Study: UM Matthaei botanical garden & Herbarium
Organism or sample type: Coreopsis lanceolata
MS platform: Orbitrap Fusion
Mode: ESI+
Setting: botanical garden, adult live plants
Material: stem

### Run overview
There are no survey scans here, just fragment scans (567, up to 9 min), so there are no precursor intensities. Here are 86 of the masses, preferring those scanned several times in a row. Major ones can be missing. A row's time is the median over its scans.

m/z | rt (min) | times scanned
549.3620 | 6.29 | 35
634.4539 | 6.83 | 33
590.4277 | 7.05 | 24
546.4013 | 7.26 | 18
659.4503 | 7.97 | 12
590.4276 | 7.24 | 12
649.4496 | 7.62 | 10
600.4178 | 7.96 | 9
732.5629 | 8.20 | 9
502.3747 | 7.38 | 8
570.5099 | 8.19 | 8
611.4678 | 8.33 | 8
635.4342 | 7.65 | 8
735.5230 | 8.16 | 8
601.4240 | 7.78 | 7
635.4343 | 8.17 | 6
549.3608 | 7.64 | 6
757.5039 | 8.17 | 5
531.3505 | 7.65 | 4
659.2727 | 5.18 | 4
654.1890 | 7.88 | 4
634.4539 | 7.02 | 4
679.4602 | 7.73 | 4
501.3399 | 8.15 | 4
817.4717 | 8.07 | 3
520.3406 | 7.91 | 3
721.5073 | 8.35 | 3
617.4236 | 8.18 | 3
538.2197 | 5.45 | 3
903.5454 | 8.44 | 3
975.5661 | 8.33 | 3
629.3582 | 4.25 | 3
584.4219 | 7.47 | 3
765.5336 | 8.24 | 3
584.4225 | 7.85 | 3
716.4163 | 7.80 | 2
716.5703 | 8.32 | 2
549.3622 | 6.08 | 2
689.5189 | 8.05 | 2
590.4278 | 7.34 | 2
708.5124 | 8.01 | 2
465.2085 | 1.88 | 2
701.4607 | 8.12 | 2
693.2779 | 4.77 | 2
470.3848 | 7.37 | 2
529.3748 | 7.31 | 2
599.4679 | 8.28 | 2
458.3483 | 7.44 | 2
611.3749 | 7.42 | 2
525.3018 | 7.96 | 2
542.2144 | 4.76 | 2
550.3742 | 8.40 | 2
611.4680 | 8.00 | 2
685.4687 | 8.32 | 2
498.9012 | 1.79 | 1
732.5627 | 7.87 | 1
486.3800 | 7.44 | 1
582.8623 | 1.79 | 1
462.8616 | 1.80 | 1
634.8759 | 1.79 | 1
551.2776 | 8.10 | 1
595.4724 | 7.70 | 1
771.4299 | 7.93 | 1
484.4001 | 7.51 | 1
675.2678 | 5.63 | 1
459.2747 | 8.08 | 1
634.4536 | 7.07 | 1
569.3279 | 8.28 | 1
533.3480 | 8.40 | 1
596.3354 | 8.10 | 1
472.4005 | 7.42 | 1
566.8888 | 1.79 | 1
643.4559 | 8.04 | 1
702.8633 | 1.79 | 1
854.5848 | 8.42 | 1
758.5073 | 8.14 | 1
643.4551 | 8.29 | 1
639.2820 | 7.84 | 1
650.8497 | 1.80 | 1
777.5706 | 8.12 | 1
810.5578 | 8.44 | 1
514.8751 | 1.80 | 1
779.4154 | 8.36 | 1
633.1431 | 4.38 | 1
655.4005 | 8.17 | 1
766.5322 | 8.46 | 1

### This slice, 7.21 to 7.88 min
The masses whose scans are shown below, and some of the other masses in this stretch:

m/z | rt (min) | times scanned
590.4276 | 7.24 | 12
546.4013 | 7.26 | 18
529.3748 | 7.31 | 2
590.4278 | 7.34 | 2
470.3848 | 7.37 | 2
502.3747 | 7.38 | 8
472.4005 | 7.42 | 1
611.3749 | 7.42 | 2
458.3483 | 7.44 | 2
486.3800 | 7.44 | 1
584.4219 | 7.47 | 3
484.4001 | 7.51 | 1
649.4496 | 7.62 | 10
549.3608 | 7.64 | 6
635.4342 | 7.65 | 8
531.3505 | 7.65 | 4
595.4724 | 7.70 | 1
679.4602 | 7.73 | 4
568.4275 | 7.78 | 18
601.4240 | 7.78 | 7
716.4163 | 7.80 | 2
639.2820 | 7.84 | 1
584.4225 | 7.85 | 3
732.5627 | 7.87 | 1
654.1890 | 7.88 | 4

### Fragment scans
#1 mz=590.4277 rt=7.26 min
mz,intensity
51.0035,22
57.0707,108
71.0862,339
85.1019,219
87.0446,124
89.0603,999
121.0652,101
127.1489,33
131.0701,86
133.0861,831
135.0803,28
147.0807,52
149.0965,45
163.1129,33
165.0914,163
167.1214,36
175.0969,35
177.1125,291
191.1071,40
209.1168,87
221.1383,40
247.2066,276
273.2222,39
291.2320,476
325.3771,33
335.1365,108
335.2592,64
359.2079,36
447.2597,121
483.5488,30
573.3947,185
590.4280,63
[M+NH4]+ of C31H56O9; a weak lead is CCCCCCCCCc1ccc(OCCOCCOCCOCCOCCOCCOCCOCCO)cc1 or something close to it. Likely class: Phenol ethers.
Peak assignments: m/z 590.4280 C31H60NO9+ (precursor) | m/z 447.2597 C22H39O9+ | m/z 291.2320 C19H31O2+ | m/z 247.2066 C17H27O+ | m/z 209.1168 C12H17O3+ | m/z 191.1071 C12H15O2+ | m/z 165.0914 C10H13O2+ | m/z 149.0965 C10H13O+ | m/z 147.0807 C10H11O+ | m/z 131.0701 C6H11O3+ | m/z 121.0652 C8H9O+ | m/z 87.0446 C4H7O2+ | m/z 85.1019 C6H13+ | m/z 71.0862 C5H11+ | m/z 57.0707 C4H9+
Candidates for C31H56O9 [M+NH4]+, with the chance of each: CCCCCCCCCc1ccc(OCCOCCOCCOCCOCCOCCOCCOCCO)cc1, p=0.30 | CCCCCCC(C)(C)c1ccc(OCCOCCOCCOCCOCCOCCOCCOCCO)cc1, p=0.20 | not listed, p=0.50

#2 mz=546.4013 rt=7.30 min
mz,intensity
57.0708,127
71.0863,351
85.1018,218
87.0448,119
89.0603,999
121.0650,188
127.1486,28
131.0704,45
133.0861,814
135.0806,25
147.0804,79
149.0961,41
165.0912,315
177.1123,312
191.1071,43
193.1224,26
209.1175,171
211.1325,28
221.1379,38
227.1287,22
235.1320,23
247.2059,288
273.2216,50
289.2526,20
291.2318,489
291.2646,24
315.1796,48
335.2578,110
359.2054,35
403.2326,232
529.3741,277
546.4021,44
[M+NH4]+ of C29H52O8; a weak lead is CCCCCCCCCc1ccc(OCCOCCOCCOCCOCCOCCOCCO)cc1 or something close to it. Likely class: Benzene and substituted derivatives.
Peak assignments: m/z 546.4021 C29H56NO8+ (precursor) | m/z 529.3741 C29H53O8+ | m/z 403.2326 C20H35O8+ | m/z 315.1796 C16H27O6+ | m/z 291.2318 C19H31O2+ | m/z 273.2216 C19H29O+ | m/z 247.2059 C17H27O+ | m/z 209.1175 C12H17O3+ | m/z 191.1071 C12H15O2+ | m/z 165.0912 C10H13O2+ | m/z 149.0961 C10H13O+ | m/z 147.0804 C10H11O+ | m/z 131.0704 C6H11O3+ | m/z 121.0650 C8H9O+ | m/z 87.0448 C4H7O2+ | m/z 85.1018 C6H13+ | m/z 71.0863 C5H11+ | m/z 57.0708 C4H9+
Candidates for C29H52O8 [M+NH4]+, with the chance of each: CCCCCCCCCc1ccc(OCCOCCOCCOCCOCCOCCOCCO)cc1, p=0.22 | CCCCCCC(C)(C)c1ccc(OCCOCCOCCOCCOCCOCCOCCO)cc1, p=0.18 | not listed, p=0.60

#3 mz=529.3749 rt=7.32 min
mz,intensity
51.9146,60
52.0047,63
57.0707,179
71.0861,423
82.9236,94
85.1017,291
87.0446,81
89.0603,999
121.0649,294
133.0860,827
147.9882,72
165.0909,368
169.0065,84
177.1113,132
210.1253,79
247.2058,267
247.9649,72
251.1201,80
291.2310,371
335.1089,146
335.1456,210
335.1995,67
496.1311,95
Appears at about the same time as scan 2, and the two masses fit one molecule, C29H52O8, as [M+NH4]+ there and [M+H]+ here. [M+H]+ of C29H52O8; a weak lead is CCCCCCCCCc1ccc(OCCOCCOCCOCCOCCOCCOCCO)cc1 or something close to it. Likely class: Phenol ethers.
Peak assignments: m/z 291.2310 C19H31O2+ | m/z 247.2058 C17H27O+ | m/z 165.0909 C10H13O2+ | m/z 121.0649 C8H9O+ | m/z 87.0446 C4H7O2+ | m/z 85.1017 C6H13+ | m/z 71.0861 C5H11+ | m/z 57.0707 C4H9+
Candidates for C29H52O8 [M+H]+, with the chance of each: CCCCCCCCCc1ccc(OCCOCCOCCOCCOCCOCCOCCO)cc1, p=0.43 | CCCCCCC(C)(C)c1ccc(OCCOCCOCCOCCOCCOCCOCCO)cc1, p=0.05 | CCCCCCCCCc1ccccc1OCCOCCOCCOCCOCCOCCOCCO, p=0.03 | not listed, p=0.49

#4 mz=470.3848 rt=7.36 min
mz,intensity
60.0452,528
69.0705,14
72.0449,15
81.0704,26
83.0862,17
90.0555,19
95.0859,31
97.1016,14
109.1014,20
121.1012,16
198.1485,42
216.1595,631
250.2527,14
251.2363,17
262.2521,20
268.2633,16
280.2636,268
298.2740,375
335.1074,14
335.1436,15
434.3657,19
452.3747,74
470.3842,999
Tentatively the lipid Cer 27:2;O4 (C27H51NO5, [M+H]+).
Peak assignments: m/z 470.3842 C27H52NO5+ (precursor) | m/z 452.3747 C27H50NO4+ | m/z 298.2740 C18H36NO2+ | m/z 280.2636 C18H34NO+ | m/z 216.1595 C11H22NO3+ | m/z 198.1485 C11H20NO2+ | m/z 95.0859 C7H11+ | m/z 81.0704 C6H9+ | m/z 60.0452 C2H6NO+

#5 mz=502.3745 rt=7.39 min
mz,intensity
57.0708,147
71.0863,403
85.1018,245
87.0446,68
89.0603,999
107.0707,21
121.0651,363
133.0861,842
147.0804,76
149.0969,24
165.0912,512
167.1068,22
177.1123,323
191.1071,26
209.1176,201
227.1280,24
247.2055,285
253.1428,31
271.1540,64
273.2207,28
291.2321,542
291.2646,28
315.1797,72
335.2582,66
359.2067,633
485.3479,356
C27H52NO7+; most likely C27H48O7 as [M+NH4]+. No structure assigned. Likely class: Benzene and substituted derivatives.
Peak assignments: m/z 485.3479 C27H49O7+ | m/z 359.2067 C18H31O7+ | m/z 315.1797 C16H27O6+ | m/z 271.1540 C14H23O5+ | m/z 247.2055 C17H27O+ | m/z 209.1176 C12H17O3+ | m/z 165.0912 C10H13O2+ | m/z 147.0804 C10H11O+ | m/z 121.0651 C8H9O+ | m/z 87.0446 C4H7O2+ | m/z 85.1018 C6H13+ | m/z 71.0863 C5H11+ | m/z 57.0708 C4H9+
Candidates for C27H48O7 [M+NH4]+, with the chance of each: CCCCCCC(C)(C)c1ccc(OCCOCCOCCOCCOCCOCCO)cc1, p=0.21 | CCCCCCCCCc1ccc(OCCOCCOCCOCCOCCOCCO)cc1, p=0.14 | not listed, p=0.65

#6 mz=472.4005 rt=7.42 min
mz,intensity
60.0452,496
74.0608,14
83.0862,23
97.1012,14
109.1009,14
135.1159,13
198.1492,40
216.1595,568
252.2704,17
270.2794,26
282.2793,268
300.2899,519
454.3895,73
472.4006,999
Tentatively the lipid Cer 27:1;O4 (C27H53NO5, [M+H]+).
Peak assignments: m/z 472.4006 C27H54NO5+ (precursor) | m/z 454.3895 C27H52NO4+ | m/z 300.2899 C18H38NO2+ | m/z 282.2793 C18H36NO+ | m/z 270.2794 C17H36NO+ | m/z 216.1595 C11H22NO3+ | m/z 198.1492 C11H20NO2+ | m/z 83.0862 C6H11+ | m/z 60.0452 C2H6NO+

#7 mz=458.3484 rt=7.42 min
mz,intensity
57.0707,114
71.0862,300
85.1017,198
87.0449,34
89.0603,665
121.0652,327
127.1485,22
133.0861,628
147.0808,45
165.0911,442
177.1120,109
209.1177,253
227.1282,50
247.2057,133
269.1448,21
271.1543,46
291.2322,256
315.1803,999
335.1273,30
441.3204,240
C25H48NO6+; most likely C25H44O6 as [M+NH4]+. No structure assigned. Likely class: Benzene and substituted derivatives.
Peak assignments: m/z 441.3204 C25H45O6+ | m/z 315.1803 C16H27O6+ | m/z 271.1543 C14H23O5+ | m/z 247.2057 C17H27O+ | m/z 227.1282 C12H19O4+ | m/z 209.1177 C12H17O3+ | m/z 165.0911 C10H13O2+ | m/z 147.0808 C10H11O+ | m/z 121.0652 C8H9O+ | m/z 85.1017 C6H13+ | m/z 71.0862 C5H11+ | m/z 57.0707 C4H9+
Candidates for C25H44O6 [M+NH4]+, with the chance of each: CCCCCCC(C)(C)c1ccc(OCCOCCOCCOCCOCCO)cc1, p=0.28 | CCCCCCCCCc1ccc(OCCOCCOCCOCCOCCO)cc1, p=0.14 | not listed, p=0.58

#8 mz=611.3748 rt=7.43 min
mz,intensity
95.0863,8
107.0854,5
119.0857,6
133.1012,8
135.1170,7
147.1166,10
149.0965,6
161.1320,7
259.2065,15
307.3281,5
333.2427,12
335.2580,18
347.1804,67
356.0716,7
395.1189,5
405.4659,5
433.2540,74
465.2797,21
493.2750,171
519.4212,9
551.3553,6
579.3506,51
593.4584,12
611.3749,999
Ion formula probably C31H56NaO10+. This ion alone may not settle the call.

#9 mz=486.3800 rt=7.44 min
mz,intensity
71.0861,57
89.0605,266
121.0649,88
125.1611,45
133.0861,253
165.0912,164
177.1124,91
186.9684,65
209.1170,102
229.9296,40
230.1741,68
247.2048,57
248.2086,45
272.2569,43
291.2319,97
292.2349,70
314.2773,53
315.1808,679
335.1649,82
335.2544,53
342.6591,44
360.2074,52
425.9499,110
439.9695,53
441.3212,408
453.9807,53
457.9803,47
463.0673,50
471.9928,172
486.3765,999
C27H52NO6+; most likely C27H48O6 as [M+NH4]+. No structure assigned.
Peak assignments: m/z 486.3765 C27H52NO6+ (precursor) | m/z 441.3212 C25H45O6+ | m/z 315.1808 C16H27O6+ | m/z 247.2048 C17H27O+ | m/z 230.1741 C12H24NO3+ | m/z 209.1170 C12H17O3+ | m/z 165.0912 C10H13O2+ | m/z 121.0649 C8H9O+ | m/z 71.0861 C5H11+

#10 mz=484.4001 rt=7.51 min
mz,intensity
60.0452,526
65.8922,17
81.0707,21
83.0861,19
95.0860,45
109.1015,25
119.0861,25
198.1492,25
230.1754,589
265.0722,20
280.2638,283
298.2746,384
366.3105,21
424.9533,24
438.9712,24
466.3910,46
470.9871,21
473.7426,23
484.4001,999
Ion formula probably C28H54NO5+.
Peak assignments: m/z 484.4001 C28H54NO5+ (precursor) | m/z 466.3910 C28H52NO4+ | m/z 298.2746 C18H36NO2+ | m/z 280.2638 C18H34NO+ | m/z 230.1754 C12H24NO3+ | m/z 198.1492 C11H20NO2+ | m/z 119.0861 C9H11+ | m/z 109.1015 C8H13+ | m/z 95.0860 C7H11+ | m/z 60.0452 C2H6NO+
Candidates for C28H53NO5 [M+H]+, with the chance of each: 2-(nonanoylamino)nonadecanedioic acid, CCCCCCCCC(=O)NC(CCCCCCCCCCCCCCCCC(=O)O)C(=O)O, p=0.10 | not listed, p=0.90

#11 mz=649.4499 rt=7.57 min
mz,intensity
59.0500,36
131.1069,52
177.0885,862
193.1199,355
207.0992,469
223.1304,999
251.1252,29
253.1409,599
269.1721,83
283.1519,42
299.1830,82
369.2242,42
Small ions: 131.1069 C7H15O2+. Candidate ion formulas, none certain: C32H66NaO11+, score 0.17.

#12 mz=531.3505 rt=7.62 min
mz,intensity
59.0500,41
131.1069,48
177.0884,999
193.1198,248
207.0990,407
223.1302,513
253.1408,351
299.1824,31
Ion formula probably C31H48NO6+. The selected precursor is its M+1 isotope peak.

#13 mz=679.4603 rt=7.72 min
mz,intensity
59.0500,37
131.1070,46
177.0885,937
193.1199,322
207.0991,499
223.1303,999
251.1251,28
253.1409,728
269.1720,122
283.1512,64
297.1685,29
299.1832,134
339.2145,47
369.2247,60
[M+Na]+ of C33H68O12, probably PPG (11), CC(O)COC(C)COC(C)COC(C)COC(C)COC(C)COC(C)COC(C)COC(C)COC(C)COC(C)CO. Likely class: Organooxygen compounds. This ion alone may not settle the call.
Peak assignments: m/z 299.1832 C14H28NaO5+ | m/z 269.1720 C13H26NaO4+ | m/z 131.1070 C7H15O2+

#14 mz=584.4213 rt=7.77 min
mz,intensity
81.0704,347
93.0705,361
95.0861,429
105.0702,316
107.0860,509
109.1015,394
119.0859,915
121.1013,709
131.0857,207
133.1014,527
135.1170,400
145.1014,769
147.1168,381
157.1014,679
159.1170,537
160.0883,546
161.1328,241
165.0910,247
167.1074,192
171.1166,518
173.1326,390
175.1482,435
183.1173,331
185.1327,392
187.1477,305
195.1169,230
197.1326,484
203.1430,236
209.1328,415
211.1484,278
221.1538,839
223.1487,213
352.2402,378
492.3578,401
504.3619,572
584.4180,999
Small ions: 173.1326 C13H17+, 171.1166 C13H15+, 167.1074 C10H15O2+, 161.1328 C12H17+, 159.1170 C12H15+, 157.1014 C12H13+, 147.1168 C11H15+, 145.1014 C11H13+, 135.1170 C10H15+, 133.1014 C10H13+, 131.0857 C10H11+, 121.1013 C9H13+, 119.0859 C9H11+, 109.1015 C8H13+, 107.0860 C8H11+, 105.0702 C8H9+, 95.0861 C7H11+, 93.0705 C7H9+, 81.0704 C6H9+. Candidate ion formulas, none certain: C38H54N3O2+, score 0.12.

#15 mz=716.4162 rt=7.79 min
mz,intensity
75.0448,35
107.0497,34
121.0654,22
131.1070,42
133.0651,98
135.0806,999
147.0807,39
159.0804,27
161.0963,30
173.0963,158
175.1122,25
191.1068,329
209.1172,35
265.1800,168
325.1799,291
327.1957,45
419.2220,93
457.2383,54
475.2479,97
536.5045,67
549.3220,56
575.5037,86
[M+NH4]+ of C43H54O8; a weak lead is CCCCOCC(O)COc1ccc(C(C)(C)c2ccc(OCC(O)COc3ccc(C(C)(C)c4ccc(OCC5CO5)cc4)cc3)cc2)cc1 or something close to it. Likely class: Benzene and substituted derivatives.
Peak assignments: m/z 549.3220 C34H45O6+ | m/z 475.2479 C30H35O5+ | m/z 457.2383 C30H33O4+ | m/z 419.2220 C27H31O4+ | m/z 327.1957 C21H27O3+ | m/z 325.1799 C21H25O3+ | m/z 265.1800 C16H25O3+ | m/z 191.1068 C12H15O2+ | m/z 173.0963 C12H13O+ | m/z 135.0806 C9H11O+ | m/z 133.0651 C9H9O+ | m/z 131.1070 C7H15O2+
Candidates for C43H54O8 [M+NH4]+, with the chance of each: CCCCOCC(O)COc1ccc(C(C)(C)c2ccc(OCC(O)COc3ccc(C(C)(C)c4ccc(OCC5CO5)cc4)cc3)cc2)cc1, p=0.37 | CC(C)COCC(O)COc1ccc(C(C)(C)c2ccc(OCC(O)COc3ccc(C(C)(C)c4ccc(OCC5CO5)cc4)cc3)cc2)cc1, p=0.15 | not listed, p=0.48

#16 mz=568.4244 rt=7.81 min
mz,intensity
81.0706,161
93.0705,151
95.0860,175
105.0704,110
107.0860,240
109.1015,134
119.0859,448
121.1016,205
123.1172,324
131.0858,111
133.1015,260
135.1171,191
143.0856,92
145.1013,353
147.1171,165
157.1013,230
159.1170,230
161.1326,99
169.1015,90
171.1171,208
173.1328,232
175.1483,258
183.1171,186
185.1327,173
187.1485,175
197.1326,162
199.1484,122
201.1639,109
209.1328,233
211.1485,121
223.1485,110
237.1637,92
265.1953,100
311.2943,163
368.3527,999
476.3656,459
Small ions: 173.1328 C13H17+, 171.1171 C13H15+, 169.1015 C13H13+, 161.1326 C12H17+, 159.1170 C12H15+, 157.1013 C12H13+, 147.1171 C11H15+, 145.1013 C11H13+, 143.0856 C11H11+, 135.1171 C10H15+, 133.1015 C10H13+, 131.0858 C10H11+, 123.1172 C9H15+, 121.1016 C9H13+, 119.0859 C9H11+, 109.1015 C8H13+, 107.0860 C8H11+, 105.0704 C8H9+, 95.0860 C7H11+, 93.0705 C7H9+, 81.0706 C6H9+.

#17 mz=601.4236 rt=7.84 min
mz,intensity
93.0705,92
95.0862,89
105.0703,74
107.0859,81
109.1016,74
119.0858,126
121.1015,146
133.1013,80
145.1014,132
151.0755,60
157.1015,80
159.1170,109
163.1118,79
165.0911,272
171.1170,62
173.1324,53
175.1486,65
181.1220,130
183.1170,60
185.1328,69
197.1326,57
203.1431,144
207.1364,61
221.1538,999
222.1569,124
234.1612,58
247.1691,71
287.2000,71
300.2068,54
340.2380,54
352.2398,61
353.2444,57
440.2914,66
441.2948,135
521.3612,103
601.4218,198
Ion formula C40H57O4+; adduct and structure open. Likely class: Prenol lipids.
Peak assignments: m/z 601.4218 C40H57O4+ (precursor) | m/z 521.3612 C34H49O4+ | m/z 287.2000 C19H27O2+ | m/z 247.1691 C16H23O2+ | m/z 221.1538 C14H21O2+ | m/z 203.1431 C14H19O+ | m/z 197.1326 C15H17+ | m/z 185.1328 C14H17+ | m/z 183.1170 C14H15+ | m/z 181.1220 C11H17O2+ | m/z 175.1486 C13H19+ | m/z 173.1324 C13H17+ | m/z 171.1170 C13H15+ | m/z 165.0911 C10H13O2+ | m/z 163.1118 C11H15O+ | m/z 159.1170 C12H15+ | m/z 157.1015 C12H13+ | m/z 151.0755 C9H11O2+ | m/z 145.1014 C11H13+ | m/z 133.1013 C10H13+ | m/z 121.1015 C9H13+ | m/z 119.0858 C9H11+ | m/z 109.1016 C8H13+ | m/z 107.0859 C8H11+ | m/z 105.0703 C8H9+ | m/z 95.0862 C7H11+ | m/z 93.0705 C7H9+

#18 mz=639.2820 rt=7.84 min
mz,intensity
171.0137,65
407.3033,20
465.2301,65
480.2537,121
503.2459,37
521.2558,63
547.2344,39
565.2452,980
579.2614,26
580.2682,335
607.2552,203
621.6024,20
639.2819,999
Ion formula probably C36H39N4O7+.
Peak assignments: m/z 639.2819 C36H39N4O7+ (precursor) | m/z 607.2552 C35H35N4O6+ | m/z 565.2452 C33H33N4O5+ | m/z 480.2537 C32H34NO3+

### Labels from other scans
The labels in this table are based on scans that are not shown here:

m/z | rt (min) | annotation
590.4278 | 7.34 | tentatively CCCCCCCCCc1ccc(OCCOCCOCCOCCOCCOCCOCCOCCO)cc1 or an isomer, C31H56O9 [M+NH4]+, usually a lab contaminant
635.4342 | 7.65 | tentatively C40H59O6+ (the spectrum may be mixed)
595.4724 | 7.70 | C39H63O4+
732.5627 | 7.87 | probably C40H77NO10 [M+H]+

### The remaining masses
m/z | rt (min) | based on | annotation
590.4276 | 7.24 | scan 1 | tentatively CCCCCCCCCc1ccc(OCCOCCOCCOCCOCCOCCOCCOCCO)cc1 or an isomer, C31H56O9 [M+NH4]+, usually a lab contaminant
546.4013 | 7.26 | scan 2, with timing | probably [M+NH4]+ of the molecule that gives 529.3748 (tentatively CCCCCCCCCc1ccc(OCCOCCOCCOCCOCCOCCOCCO)cc1 or an isomer), usually a lab contaminant
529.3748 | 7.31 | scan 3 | tentatively CCCCCCCCCc1ccc(OCCOCCOCCOCCOCCOCCOCCO)cc1 or an isomer, C29H52O8 [M+H]+, usually a lab contaminant
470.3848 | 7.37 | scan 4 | tentatively Cer 27:2;O4, C27H51NO5 [M+H]+
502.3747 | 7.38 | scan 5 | probably C27H48O7 [M+NH4]+, in a PEG-type series, so probably a contaminant
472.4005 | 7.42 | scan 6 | tentatively Cer 27:1;O4, C27H53NO5 [M+H]+
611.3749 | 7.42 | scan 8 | tentatively C31H56NaO10+
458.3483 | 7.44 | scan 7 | probably C25H44O6 [M+NH4]+, in a PEG-type series, so probably a contaminant
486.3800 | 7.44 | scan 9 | probably C27H48O6 [M+NH4]+
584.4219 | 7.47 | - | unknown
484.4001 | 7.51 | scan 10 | tentatively C28H54NO5+
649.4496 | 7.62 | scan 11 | unknown
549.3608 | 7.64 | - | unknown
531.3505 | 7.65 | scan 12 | perhaps an isotope peak of C31H48NO6+
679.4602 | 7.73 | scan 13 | likely PPG (11), C33H68O12 [M+Na]+, usually a lab contaminant
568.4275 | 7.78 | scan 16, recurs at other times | unknown (perhaps background, or a peak's tail)
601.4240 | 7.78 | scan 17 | C40H57O4+
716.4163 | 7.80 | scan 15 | tentatively CCCCOCC(O)COc1ccc(C(C)(C)c2ccc(OCC(O)COc3ccc(C(C)(C)c4ccc(OCC5CO5)cc4)cc3)cc2)cc1 or an isomer, C43H54O8 [M+NH4]+
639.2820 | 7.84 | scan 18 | tentatively C36H39N4O7+
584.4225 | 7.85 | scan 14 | unknown
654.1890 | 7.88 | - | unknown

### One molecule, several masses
- At 7.31 min, 2 masses probably come from one molecule, tentatively CCCCCCCCCc1ccc(OCCOCCOCCOCCOCCOCCOCCO)cc1 or an isomer (C29H52O8), usually a lab contaminant: 529.3748 [M+H]+ and 546.4013 [M+NH4]+.